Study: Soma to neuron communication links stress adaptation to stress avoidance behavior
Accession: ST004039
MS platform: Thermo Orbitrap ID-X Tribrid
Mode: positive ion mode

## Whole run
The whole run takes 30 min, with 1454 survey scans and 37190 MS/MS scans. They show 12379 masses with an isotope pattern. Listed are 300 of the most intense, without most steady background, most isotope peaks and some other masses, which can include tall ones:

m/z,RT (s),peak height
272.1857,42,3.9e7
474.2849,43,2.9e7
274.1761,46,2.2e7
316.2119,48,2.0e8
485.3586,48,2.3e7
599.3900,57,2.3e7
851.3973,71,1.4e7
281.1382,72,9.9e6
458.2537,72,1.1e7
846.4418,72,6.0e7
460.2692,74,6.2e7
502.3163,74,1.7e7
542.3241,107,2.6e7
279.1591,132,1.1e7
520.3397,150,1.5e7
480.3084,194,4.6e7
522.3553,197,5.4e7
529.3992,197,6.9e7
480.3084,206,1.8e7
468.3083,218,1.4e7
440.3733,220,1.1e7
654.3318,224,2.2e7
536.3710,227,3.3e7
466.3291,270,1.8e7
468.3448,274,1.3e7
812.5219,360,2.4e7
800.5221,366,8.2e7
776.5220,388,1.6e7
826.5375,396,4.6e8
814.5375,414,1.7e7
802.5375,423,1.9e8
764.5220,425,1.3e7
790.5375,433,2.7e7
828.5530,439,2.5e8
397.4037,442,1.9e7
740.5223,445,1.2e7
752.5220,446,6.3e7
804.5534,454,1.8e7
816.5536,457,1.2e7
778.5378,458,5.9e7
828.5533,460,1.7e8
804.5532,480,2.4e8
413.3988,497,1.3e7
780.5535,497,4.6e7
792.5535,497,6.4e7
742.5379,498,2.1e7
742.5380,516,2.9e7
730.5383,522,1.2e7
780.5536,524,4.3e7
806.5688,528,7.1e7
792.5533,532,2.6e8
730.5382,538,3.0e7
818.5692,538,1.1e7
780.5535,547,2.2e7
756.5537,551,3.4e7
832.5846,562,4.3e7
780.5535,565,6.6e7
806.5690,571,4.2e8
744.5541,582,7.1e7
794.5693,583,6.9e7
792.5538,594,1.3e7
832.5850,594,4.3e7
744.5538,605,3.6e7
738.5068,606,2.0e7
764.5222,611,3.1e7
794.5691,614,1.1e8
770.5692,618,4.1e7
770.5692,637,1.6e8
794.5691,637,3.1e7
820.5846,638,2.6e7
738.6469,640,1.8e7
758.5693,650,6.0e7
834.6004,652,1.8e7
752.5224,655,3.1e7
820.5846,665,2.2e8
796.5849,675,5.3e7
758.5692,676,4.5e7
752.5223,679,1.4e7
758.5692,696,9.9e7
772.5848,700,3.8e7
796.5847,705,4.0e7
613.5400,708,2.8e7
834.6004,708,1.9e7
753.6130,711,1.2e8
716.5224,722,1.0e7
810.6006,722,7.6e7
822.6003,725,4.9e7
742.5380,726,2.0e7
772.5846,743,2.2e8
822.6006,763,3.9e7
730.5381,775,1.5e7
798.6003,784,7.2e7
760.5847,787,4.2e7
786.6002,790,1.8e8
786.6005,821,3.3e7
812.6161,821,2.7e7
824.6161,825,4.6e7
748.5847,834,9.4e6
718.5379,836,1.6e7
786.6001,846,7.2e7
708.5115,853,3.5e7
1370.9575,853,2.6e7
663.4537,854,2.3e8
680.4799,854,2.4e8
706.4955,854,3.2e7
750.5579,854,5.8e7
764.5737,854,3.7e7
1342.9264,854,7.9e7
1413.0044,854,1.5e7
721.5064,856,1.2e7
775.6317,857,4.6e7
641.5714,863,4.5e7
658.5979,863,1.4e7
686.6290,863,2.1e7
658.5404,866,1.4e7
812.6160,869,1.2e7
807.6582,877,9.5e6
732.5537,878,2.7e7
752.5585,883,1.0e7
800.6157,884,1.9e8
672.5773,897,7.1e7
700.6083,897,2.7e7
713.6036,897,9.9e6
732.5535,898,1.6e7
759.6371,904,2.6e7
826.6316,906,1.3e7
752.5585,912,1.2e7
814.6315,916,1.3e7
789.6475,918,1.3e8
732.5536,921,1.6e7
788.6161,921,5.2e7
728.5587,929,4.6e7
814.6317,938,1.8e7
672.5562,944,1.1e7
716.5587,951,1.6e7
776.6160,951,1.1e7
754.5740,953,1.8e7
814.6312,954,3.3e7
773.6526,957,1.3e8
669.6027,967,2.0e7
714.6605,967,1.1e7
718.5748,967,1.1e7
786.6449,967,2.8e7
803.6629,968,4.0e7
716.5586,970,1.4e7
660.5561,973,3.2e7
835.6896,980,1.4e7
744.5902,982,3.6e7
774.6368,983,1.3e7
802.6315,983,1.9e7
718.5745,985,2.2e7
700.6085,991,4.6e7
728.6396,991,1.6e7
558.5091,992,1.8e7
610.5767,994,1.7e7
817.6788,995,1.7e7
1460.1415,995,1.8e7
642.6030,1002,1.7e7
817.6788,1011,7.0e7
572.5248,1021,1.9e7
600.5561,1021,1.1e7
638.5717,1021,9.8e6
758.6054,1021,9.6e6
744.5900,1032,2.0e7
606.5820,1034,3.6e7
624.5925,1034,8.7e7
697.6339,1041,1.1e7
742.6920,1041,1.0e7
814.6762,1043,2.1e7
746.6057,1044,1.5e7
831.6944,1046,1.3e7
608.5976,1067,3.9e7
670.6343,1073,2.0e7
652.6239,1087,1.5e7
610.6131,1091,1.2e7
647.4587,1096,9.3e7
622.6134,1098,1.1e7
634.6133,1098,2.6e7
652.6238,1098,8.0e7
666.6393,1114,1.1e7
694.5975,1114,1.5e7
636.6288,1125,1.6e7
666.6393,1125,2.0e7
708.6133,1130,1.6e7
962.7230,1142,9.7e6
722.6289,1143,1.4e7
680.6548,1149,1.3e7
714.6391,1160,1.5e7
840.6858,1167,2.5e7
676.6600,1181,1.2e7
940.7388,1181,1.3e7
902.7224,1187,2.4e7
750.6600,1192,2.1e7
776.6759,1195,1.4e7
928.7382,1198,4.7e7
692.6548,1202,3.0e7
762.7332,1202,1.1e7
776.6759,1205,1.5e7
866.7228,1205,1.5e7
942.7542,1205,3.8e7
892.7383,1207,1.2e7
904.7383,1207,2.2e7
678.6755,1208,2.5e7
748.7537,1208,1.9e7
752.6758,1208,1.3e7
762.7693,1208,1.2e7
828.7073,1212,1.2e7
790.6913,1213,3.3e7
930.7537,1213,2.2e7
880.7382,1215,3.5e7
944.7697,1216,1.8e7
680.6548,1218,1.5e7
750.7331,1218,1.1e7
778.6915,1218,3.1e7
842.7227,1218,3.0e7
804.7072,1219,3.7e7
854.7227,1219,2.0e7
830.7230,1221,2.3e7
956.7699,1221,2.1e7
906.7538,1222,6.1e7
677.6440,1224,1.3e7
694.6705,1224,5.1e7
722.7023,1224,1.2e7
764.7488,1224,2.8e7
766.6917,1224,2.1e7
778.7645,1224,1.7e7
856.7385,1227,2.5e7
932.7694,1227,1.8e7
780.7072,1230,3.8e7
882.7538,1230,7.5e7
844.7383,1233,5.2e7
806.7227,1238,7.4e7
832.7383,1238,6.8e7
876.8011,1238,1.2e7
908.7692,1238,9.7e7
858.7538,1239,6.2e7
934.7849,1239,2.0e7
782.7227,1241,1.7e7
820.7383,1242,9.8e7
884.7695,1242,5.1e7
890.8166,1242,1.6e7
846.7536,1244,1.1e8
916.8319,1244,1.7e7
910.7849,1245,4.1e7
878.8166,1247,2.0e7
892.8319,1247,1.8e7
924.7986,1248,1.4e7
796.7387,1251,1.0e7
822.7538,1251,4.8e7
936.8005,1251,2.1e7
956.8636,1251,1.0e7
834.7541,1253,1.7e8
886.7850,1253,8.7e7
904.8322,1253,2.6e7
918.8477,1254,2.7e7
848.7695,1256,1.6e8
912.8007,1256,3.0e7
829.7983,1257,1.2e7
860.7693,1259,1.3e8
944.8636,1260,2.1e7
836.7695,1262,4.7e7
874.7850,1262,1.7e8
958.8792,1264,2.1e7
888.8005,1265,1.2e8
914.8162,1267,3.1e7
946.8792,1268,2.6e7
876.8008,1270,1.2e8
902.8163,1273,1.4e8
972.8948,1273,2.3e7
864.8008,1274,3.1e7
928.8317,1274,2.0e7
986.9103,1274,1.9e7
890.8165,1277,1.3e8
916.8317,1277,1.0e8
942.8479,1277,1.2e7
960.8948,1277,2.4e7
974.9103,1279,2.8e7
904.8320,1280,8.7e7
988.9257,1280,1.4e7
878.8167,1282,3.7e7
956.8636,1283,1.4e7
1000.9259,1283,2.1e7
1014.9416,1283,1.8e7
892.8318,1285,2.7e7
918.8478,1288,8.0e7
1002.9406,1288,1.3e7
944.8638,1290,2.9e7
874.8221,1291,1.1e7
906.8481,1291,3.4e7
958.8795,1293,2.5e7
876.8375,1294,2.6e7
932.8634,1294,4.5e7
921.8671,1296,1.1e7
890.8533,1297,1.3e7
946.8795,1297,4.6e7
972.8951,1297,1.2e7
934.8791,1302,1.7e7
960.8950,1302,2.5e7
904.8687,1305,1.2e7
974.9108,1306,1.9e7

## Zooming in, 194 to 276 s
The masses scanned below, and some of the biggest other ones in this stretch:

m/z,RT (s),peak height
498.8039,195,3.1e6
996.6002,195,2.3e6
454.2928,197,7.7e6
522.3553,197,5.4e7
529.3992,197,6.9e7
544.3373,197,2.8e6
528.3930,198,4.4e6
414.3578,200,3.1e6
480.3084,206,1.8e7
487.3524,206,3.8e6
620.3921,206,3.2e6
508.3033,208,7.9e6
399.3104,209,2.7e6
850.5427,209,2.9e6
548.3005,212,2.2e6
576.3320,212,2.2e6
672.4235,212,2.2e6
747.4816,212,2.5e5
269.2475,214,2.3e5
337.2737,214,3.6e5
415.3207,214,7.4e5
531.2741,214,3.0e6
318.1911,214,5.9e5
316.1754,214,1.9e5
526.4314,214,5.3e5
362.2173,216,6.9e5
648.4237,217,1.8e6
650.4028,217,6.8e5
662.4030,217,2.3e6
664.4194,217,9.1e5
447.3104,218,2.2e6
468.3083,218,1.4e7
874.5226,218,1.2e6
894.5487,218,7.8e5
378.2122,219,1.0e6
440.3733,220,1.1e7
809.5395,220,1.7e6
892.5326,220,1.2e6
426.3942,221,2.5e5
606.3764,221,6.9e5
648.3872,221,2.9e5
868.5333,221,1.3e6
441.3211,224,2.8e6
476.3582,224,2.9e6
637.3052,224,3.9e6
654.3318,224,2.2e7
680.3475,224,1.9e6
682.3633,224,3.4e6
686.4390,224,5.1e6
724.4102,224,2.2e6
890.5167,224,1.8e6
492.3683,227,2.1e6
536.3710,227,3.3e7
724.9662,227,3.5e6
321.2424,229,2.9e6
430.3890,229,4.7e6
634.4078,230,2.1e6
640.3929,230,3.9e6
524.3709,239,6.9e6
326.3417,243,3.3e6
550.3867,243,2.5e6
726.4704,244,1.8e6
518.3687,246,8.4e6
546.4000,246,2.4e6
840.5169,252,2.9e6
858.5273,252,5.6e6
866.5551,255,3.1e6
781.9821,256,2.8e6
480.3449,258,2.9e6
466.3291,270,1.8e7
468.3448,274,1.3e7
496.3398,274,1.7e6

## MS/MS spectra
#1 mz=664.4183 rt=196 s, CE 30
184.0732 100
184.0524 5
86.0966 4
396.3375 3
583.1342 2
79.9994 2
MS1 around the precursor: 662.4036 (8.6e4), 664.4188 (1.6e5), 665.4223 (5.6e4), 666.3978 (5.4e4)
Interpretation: Ion formula probably C33H63NO10P+. Another ion of the same compound would help confirm this. Confidence 0.56.
Peak assignments: m/z 184.0732 C5H15NO4P+ | m/z 86.0966 C5H12N+

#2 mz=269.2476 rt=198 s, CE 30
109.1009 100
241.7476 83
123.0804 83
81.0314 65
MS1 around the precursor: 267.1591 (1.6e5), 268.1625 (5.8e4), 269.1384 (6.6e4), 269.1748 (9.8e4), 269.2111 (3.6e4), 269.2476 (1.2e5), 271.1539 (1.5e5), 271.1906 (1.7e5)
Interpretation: Ion formula probably C17H33O2+. This scan alone may not settle the call. Confidence 0.85. The spectrum may be mixed.
Peak assignments: m/z 123.0804 C8H11O+ | m/z 109.1009 C8H13+

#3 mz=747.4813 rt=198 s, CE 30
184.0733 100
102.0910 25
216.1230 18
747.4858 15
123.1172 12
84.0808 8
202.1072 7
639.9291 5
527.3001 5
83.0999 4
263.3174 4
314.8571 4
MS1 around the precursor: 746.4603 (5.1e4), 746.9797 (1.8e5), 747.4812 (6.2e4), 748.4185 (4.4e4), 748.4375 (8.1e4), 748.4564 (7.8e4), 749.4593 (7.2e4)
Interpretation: Fragments with one fitting formula: 102.0910 C5H12NO+, 84.0808 C5H10N+. No formula scored well. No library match. The spectrum may be mixed.

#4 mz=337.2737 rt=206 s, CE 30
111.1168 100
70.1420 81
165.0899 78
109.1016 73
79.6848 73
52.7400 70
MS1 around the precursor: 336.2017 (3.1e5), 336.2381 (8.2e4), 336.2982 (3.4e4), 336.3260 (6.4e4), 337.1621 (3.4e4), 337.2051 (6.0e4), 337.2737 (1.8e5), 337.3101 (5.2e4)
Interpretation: The ion is C21H37O3+. Possibly formed in the source. Confidence 0.97.
Peak assignments: m/z 165.0899 C10H13O2+ | m/z 111.1168 C8H15+ | m/z 109.1016 C8H13+

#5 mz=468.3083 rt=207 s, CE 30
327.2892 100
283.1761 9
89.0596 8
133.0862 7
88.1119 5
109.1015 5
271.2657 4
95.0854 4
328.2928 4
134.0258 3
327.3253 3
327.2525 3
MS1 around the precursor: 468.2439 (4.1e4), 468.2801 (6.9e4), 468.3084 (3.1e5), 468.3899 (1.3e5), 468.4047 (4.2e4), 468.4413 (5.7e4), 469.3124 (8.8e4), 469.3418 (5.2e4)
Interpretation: The ion is C22H47NO7P+. Confidence 0.99. Likely class: Glycerophospholipids.
Peak assignments: m/z 327.2892 C20H39O3+ | m/z 133.0862 C6H13O3+ | m/z 109.1015 C8H13+ | m/z 89.0596 C4H9O2+ | m/z 88.1119 C5H14N+

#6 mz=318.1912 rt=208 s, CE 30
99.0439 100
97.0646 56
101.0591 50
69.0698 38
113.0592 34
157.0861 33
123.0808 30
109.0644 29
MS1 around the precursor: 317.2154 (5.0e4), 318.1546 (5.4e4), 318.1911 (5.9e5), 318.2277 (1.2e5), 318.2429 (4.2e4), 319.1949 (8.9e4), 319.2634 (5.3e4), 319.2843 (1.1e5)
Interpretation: Ion formula probably C15H28NO6+. Confidence 0.87.
Peak assignments: m/z 157.0861 C8H13O3+ | m/z 123.0808 C8H11O+ | m/z 113.0592 C6H9O2+ | m/z 109.0644 C7H9O+ | m/z 101.0591 C5H9O2+ | m/z 99.0439 C5H7O2+ | m/z 97.0646 C6H9O+ | m/z 69.0698 C5H9+

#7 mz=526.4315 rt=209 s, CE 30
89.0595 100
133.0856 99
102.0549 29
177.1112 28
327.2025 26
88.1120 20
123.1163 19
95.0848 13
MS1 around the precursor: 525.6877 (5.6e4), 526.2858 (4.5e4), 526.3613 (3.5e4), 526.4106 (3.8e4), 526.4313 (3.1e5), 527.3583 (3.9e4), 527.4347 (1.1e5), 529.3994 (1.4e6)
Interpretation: The ion is C27H60NO8+. Confidence 0.99. Likely class: Organooxygen compounds.
Peak assignments: m/z 123.1163 C9H15+ | m/z 95.0848 C7H11+

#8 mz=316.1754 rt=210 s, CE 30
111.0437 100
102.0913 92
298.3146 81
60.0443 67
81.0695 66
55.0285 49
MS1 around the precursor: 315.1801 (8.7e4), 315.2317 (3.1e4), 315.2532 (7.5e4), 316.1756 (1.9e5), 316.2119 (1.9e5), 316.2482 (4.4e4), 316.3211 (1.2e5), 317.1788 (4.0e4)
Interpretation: The ion is C15H26NO6+. Another ion of the same compound would help confirm this. Confidence 0.93.
Peak assignments: m/z 111.0437 C6H7O2+ | m/z 102.0913 C5H12NO+ | m/z 81.0695 C6H9+ | m/z 60.0443 C2H6NO+

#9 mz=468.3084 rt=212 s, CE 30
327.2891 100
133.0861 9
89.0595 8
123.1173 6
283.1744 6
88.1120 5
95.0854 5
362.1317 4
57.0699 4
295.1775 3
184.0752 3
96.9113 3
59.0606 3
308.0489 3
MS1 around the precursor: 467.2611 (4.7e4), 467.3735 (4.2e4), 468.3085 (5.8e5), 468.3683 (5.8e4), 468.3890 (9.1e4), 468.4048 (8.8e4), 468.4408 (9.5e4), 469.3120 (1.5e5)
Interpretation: Lipid: LPE 17:0 (C22H46NO7P, [M+H]+).
Peak assignments: m/z 327.2891 C20H39O3+ | m/z 133.0861 C6H13O3+ | m/z 123.1173 C9H15+ | m/z 95.0854 C7H11+ | m/z 89.0595 C4H9O2+ | m/z 88.1120 C5H14N+

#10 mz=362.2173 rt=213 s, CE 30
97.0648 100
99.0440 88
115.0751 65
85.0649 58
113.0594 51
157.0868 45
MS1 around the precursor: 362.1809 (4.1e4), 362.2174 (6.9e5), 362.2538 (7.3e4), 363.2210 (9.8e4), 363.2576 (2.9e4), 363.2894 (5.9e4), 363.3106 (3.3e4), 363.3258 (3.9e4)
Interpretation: The ion is C17H32NO7+. Confidence 0.97.
Peak assignments: m/z 115.0751 C6H11O2+ | m/z 113.0594 C6H9O2+ | m/z 99.0440 C5H7O2+ | m/z 97.0648 C6H9O+ | m/z 85.0649 C5H9O+
Possible structures for C17H28O7 [M+NH4]+ (probability): [6-oxo-6-(2-prop-2-enoyloxyethoxy)hexyl] 6-hydroxyhexanoate, C=CC(=O)OCCOC(=O)CCCCCOC(=O)CCCCCO (11%) | C=CC(=O)OCCCOC(C1COC(C)(C)O1)C1COC(C)(C)O1 (4%) | not listed (85%)

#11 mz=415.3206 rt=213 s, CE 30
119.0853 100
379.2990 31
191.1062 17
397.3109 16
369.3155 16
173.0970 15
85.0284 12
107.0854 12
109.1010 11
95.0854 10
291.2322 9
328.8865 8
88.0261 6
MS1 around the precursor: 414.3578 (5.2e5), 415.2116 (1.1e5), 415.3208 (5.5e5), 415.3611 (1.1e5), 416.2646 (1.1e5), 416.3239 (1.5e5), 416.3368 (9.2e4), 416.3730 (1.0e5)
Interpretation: The ion is C27H43O3+. Confidence 0.99. Likely class: Steroids and steroid derivatives.
Peak assignments: m/z 379.2990 C27H39O+ (2 H2O lost) | m/z 369.3155 C26H41O+ (CH2O2 lost) | m/z 291.2322 C19H31O2+ | m/z 191.1062 C12H15O2+ | m/z 119.0853 C9H11+ | m/z 109.1010 C8H13+ | m/z 107.0854 C8H11+ | m/z 95.0854 C7H11+ | m/z 85.0284 C4H5O2+

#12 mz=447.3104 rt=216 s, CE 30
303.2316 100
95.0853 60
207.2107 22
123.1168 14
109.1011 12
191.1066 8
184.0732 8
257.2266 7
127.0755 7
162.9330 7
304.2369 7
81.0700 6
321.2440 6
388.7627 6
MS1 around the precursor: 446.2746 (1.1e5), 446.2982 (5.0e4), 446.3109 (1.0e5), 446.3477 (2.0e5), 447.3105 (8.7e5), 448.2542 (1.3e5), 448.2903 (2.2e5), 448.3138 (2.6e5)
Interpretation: Ion formula probably C27H43O5+. Confidence 0.85.
Peak assignments: m/z 303.2316 C20H31O2+ | m/z 257.2266 C19H29+ | m/z 207.2107 C15H27+ | m/z 191.1066 C12H15O2+ | m/z 127.0755 C7H11O2+ | m/z 123.1168 C9H15+ | m/z 109.1011 C8H13+ | m/z 95.0853 C7H11+ | m/z 81.0700 C6H9+

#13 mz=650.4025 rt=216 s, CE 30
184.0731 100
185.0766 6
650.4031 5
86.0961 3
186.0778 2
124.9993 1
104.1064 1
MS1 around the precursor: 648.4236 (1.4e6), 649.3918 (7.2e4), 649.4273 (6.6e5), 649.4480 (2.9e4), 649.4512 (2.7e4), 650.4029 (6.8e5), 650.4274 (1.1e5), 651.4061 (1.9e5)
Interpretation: [M]+ of PC 24:2;O2, C32H61NO10P. Confidence 0.92.
Peak assignments: m/z 650.4031 C32H61NO10P+ (precursor) | m/z 184.0731 C5H15NO4P+

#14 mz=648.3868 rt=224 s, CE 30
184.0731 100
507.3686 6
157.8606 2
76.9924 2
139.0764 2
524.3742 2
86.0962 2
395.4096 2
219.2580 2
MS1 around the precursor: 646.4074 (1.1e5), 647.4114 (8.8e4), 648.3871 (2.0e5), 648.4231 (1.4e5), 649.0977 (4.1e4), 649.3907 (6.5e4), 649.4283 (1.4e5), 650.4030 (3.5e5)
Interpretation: Ion formula probably C32H59NO10P+. Confidence 0.89. Likely class: Glycerophospholipids. This scan alone may not settle the call.
Peak assignments: m/z 507.3686 C30H51O6+ | m/z 184.0731 C5H15NO4P+

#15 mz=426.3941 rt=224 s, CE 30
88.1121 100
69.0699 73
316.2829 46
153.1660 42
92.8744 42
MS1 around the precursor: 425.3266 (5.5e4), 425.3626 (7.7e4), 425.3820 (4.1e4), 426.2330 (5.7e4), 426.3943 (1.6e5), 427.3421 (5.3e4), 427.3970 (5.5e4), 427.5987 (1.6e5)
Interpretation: The ion is C26H52NO3+. Confidence 0.91.
Peak assignments: m/z 88.1121 C5H14N+ | m/z 69.0699 C5H9+

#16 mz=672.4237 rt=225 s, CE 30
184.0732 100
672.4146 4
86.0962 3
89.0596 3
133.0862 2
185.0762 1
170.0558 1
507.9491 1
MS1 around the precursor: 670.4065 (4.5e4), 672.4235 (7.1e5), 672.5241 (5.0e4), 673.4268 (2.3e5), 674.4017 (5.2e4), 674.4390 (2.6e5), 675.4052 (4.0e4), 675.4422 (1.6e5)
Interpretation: C35H63NO9P+; most likely C35H62NO9P as [M+H]+. No structure assigned. Confidence 0.85. Likely class: Glycerophospholipids.
Peak assignments: m/z 672.4146 C35H63NO9P+ (precursor) | m/z 184.0732 C5H15NO4P+

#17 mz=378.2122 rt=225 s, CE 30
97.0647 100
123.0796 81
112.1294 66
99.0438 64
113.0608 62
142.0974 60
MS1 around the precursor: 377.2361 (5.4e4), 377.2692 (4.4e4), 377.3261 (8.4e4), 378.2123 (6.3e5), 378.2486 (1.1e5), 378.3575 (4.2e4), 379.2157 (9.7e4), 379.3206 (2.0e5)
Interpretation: C17H32NO8+; most likely C17H28O8 as [M+NH4]+. No structure assigned. This scan alone may not settle the call. Confidence 0.86.
Peak assignments: m/z 123.0796 C8H11O+ | m/z 99.0438 C5H7O2+ | m/z 97.0647 C6H9O+
Possible structures for C17H28O8 [M+NH4]+ (probability): C(OCC(COCC1CO1)(COCC1CO1)COCC1CO1)C1CO1 (34%) | CCC(=O)OCC(COC(=O)CC)(COC(=O)CC)COC(=O)CC (5%) | not listed (61%)

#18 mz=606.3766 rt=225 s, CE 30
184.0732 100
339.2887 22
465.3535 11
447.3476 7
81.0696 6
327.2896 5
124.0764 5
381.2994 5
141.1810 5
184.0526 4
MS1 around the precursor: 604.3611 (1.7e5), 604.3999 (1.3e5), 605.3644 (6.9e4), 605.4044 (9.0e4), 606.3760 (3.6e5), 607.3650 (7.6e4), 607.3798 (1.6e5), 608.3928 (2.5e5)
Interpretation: Ion formula probably C30H57NO9P+. Confidence 0.83.
Peak assignments: m/z 381.2994 C23H41O4+ | m/z 339.2887 C21H39O3+ | m/z 327.2896 C20H39O3+ | m/z 184.0732 C5H15NO4P+ | m/z 124.0764 C7H10NO+ | m/z 81.0696 C6H9+

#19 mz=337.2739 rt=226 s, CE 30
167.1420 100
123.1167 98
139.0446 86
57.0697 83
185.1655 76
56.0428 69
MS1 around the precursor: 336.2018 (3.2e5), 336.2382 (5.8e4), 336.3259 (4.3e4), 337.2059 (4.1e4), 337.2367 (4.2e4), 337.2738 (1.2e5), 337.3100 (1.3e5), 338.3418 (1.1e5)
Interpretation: Ion formula probably C21H37O3+. This scan alone may not settle the call. Confidence 0.78. The spectrum may be mixed.
Peak assignments: m/z 167.1420 C11H19O+ | m/z 123.1167 C9H15+ | m/z 57.0697 C4H9+

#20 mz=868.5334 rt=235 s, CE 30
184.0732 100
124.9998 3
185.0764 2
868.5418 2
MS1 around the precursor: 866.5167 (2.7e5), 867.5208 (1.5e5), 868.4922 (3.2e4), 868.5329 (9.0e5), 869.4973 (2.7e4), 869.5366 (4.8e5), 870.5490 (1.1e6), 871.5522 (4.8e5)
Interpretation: Ion formula probably C46H79NO12P+. Confidence 0.69.
Peak assignments: m/z 868.5418 C46H79NO12P+ (precursor) | m/z 184.0732 C5H15NO4P+

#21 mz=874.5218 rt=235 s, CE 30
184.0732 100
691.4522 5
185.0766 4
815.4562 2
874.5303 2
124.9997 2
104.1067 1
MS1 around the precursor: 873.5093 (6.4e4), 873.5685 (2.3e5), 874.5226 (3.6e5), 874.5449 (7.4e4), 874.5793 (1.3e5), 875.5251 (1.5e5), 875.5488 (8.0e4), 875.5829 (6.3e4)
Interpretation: Ion formula probably C46H78NNaO11P+. Another ion of the same compound would help confirm this. Confidence 0.75.

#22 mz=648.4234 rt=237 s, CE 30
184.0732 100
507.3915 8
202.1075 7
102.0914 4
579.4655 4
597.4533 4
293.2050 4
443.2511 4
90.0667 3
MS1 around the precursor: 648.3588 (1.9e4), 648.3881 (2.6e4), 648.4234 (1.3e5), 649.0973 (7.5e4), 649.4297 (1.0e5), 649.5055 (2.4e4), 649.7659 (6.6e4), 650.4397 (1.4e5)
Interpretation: Ion formula probably C33H63NO9P+.
Peak assignments: m/z 202.1075 C9H16NO4+ | m/z 184.0732 C5H15NO4P+ | m/z 102.0914 C5H12NO+

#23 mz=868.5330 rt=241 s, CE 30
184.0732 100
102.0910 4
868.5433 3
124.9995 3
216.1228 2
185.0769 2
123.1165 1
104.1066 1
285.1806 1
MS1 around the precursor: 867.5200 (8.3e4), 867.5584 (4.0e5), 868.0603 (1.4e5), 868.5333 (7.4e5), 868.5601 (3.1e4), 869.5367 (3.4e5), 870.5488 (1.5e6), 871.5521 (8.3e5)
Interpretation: Ion formula probably C46H79NO12P+. Confidence 0.69.
Peak assignments: m/z 184.0732 C5H15NO4P+

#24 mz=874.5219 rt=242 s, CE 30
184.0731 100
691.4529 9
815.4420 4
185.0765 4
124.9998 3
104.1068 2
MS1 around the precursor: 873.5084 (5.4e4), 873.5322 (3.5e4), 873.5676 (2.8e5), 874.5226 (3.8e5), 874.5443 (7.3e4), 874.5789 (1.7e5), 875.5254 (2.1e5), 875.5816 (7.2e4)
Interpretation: Ion formula probably C46H78NNaO11P+. Another ion of the same compound would help confirm this. Confidence 0.60.

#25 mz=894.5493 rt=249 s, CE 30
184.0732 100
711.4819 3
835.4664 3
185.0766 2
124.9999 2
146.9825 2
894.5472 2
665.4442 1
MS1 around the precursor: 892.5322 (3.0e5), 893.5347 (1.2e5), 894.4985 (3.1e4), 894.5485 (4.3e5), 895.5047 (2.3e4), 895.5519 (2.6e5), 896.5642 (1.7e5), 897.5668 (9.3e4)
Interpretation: Ion formula probably C48H81NO12P+. This scan alone may not settle the call. Confidence 0.70.
Peak assignments: m/z 894.5472 C48H81NO12P+ (precursor) | m/z 184.0732 C5H15NO4P+

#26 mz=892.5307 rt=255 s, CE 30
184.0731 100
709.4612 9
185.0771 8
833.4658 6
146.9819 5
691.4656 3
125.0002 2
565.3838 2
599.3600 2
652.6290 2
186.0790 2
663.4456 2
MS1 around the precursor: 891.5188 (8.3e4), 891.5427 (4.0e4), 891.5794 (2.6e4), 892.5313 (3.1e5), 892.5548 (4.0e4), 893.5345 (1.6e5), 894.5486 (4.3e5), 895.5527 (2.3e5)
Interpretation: Ion formula probably C46H80NNaO12P+. Another ion of the same compound would help confirm this. Confidence 0.81.
Peak assignments: m/z 709.4612 C34H71NaO11P+ | m/z 146.9819 C2H5NaO4P+

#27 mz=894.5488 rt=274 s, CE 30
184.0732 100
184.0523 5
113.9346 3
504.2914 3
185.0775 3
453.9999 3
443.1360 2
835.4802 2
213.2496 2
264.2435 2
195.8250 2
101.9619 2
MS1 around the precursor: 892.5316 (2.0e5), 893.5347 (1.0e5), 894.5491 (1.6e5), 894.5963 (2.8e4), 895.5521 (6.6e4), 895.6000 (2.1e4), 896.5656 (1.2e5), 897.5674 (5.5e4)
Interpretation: Ion formula probably C48H81NO12P+. Confidence 0.65.
Peak assignments: m/z 184.0732 C5H15NO4P+

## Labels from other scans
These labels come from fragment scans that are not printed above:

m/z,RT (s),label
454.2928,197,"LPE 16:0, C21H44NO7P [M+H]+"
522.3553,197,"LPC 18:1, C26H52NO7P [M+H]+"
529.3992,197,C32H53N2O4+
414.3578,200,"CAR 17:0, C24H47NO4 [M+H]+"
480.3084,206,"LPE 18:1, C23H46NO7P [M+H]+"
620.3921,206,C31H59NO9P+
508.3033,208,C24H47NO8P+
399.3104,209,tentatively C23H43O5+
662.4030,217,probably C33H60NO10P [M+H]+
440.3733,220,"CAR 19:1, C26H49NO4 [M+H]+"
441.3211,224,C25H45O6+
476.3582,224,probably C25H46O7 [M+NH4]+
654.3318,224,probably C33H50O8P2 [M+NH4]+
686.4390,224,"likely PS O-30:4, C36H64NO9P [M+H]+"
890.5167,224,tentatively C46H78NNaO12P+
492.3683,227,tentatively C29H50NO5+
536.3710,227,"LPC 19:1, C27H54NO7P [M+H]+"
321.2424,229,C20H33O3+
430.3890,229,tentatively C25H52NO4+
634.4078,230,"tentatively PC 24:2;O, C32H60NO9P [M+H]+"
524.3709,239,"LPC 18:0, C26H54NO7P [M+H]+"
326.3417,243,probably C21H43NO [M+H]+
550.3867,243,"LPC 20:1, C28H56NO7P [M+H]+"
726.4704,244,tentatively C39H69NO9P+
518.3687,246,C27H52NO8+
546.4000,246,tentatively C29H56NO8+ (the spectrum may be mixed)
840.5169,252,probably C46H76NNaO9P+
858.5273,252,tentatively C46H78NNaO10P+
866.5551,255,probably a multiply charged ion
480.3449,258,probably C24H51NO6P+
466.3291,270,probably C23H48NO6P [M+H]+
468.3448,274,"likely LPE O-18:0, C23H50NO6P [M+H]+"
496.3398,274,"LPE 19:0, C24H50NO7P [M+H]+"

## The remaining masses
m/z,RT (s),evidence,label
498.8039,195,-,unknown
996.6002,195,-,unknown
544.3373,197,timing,probably [M+Na]+ of the molecule that gives 522.3553 (LPC 18:1)
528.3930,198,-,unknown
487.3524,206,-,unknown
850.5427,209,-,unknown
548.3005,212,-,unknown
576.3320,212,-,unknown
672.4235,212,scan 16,probably C35H62NO9P [M+H]+
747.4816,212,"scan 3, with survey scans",probably an isotope peak of 746.9797
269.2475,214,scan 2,tentatively C17H33O2+ (the spectrum may be mixed)
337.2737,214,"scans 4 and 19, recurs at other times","C21H37O3+ (perhaps background, or a peak's tail)"
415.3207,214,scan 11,C27H43O3+
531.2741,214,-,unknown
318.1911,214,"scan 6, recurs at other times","tentatively C15H28NO6+ (perhaps background, or a peak's tail)"
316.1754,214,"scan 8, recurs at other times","probably C15H26NO6+ (perhaps background, or a peak's tail)"
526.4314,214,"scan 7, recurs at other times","C27H60NO8+ (perhaps background, or a peak's tail)"
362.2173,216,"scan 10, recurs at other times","C17H32NO7+ (perhaps background, or a peak's tail)"
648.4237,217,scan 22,tentatively C33H63NO9P+
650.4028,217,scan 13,"PC 24:2;O2, C32H61NO10P [M]+"
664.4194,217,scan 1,tentatively C33H63NO10P+
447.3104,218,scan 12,tentatively C27H43O5+
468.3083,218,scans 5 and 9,"LPE 17:0, C22H46NO7P [M+H]+"
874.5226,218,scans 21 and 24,tentatively C46H78NNaO11P+
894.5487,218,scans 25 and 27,tentatively C48H81NO12P+
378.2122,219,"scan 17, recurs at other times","probably C17H28O8 [M+NH4]+ (perhaps background, or a peak's tail)"
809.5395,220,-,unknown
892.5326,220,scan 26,tentatively C46H80NNaO12P+
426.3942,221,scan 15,C26H52NO3+
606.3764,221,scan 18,tentatively C30H57NO9P+
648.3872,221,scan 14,tentatively C32H59NO10P+
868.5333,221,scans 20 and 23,tentatively C46H79NO12P+
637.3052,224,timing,probably [M+H]+ of the molecule that gives 654.3318 (C33H50O8P2)
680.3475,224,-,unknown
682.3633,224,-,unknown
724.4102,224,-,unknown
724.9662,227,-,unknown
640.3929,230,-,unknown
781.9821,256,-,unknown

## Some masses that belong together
- At 197 s, 2 masses probably come from one molecule, LPC 18:1 (C26H52NO7P): 522.3553 [M+H]+ and 544.3373 [M+Na]+.
- At 224 s, 2 masses probably come from one molecule, C33H50O8P2: 654.3318 [M+NH4]+ and 637.3052 [M+H]+.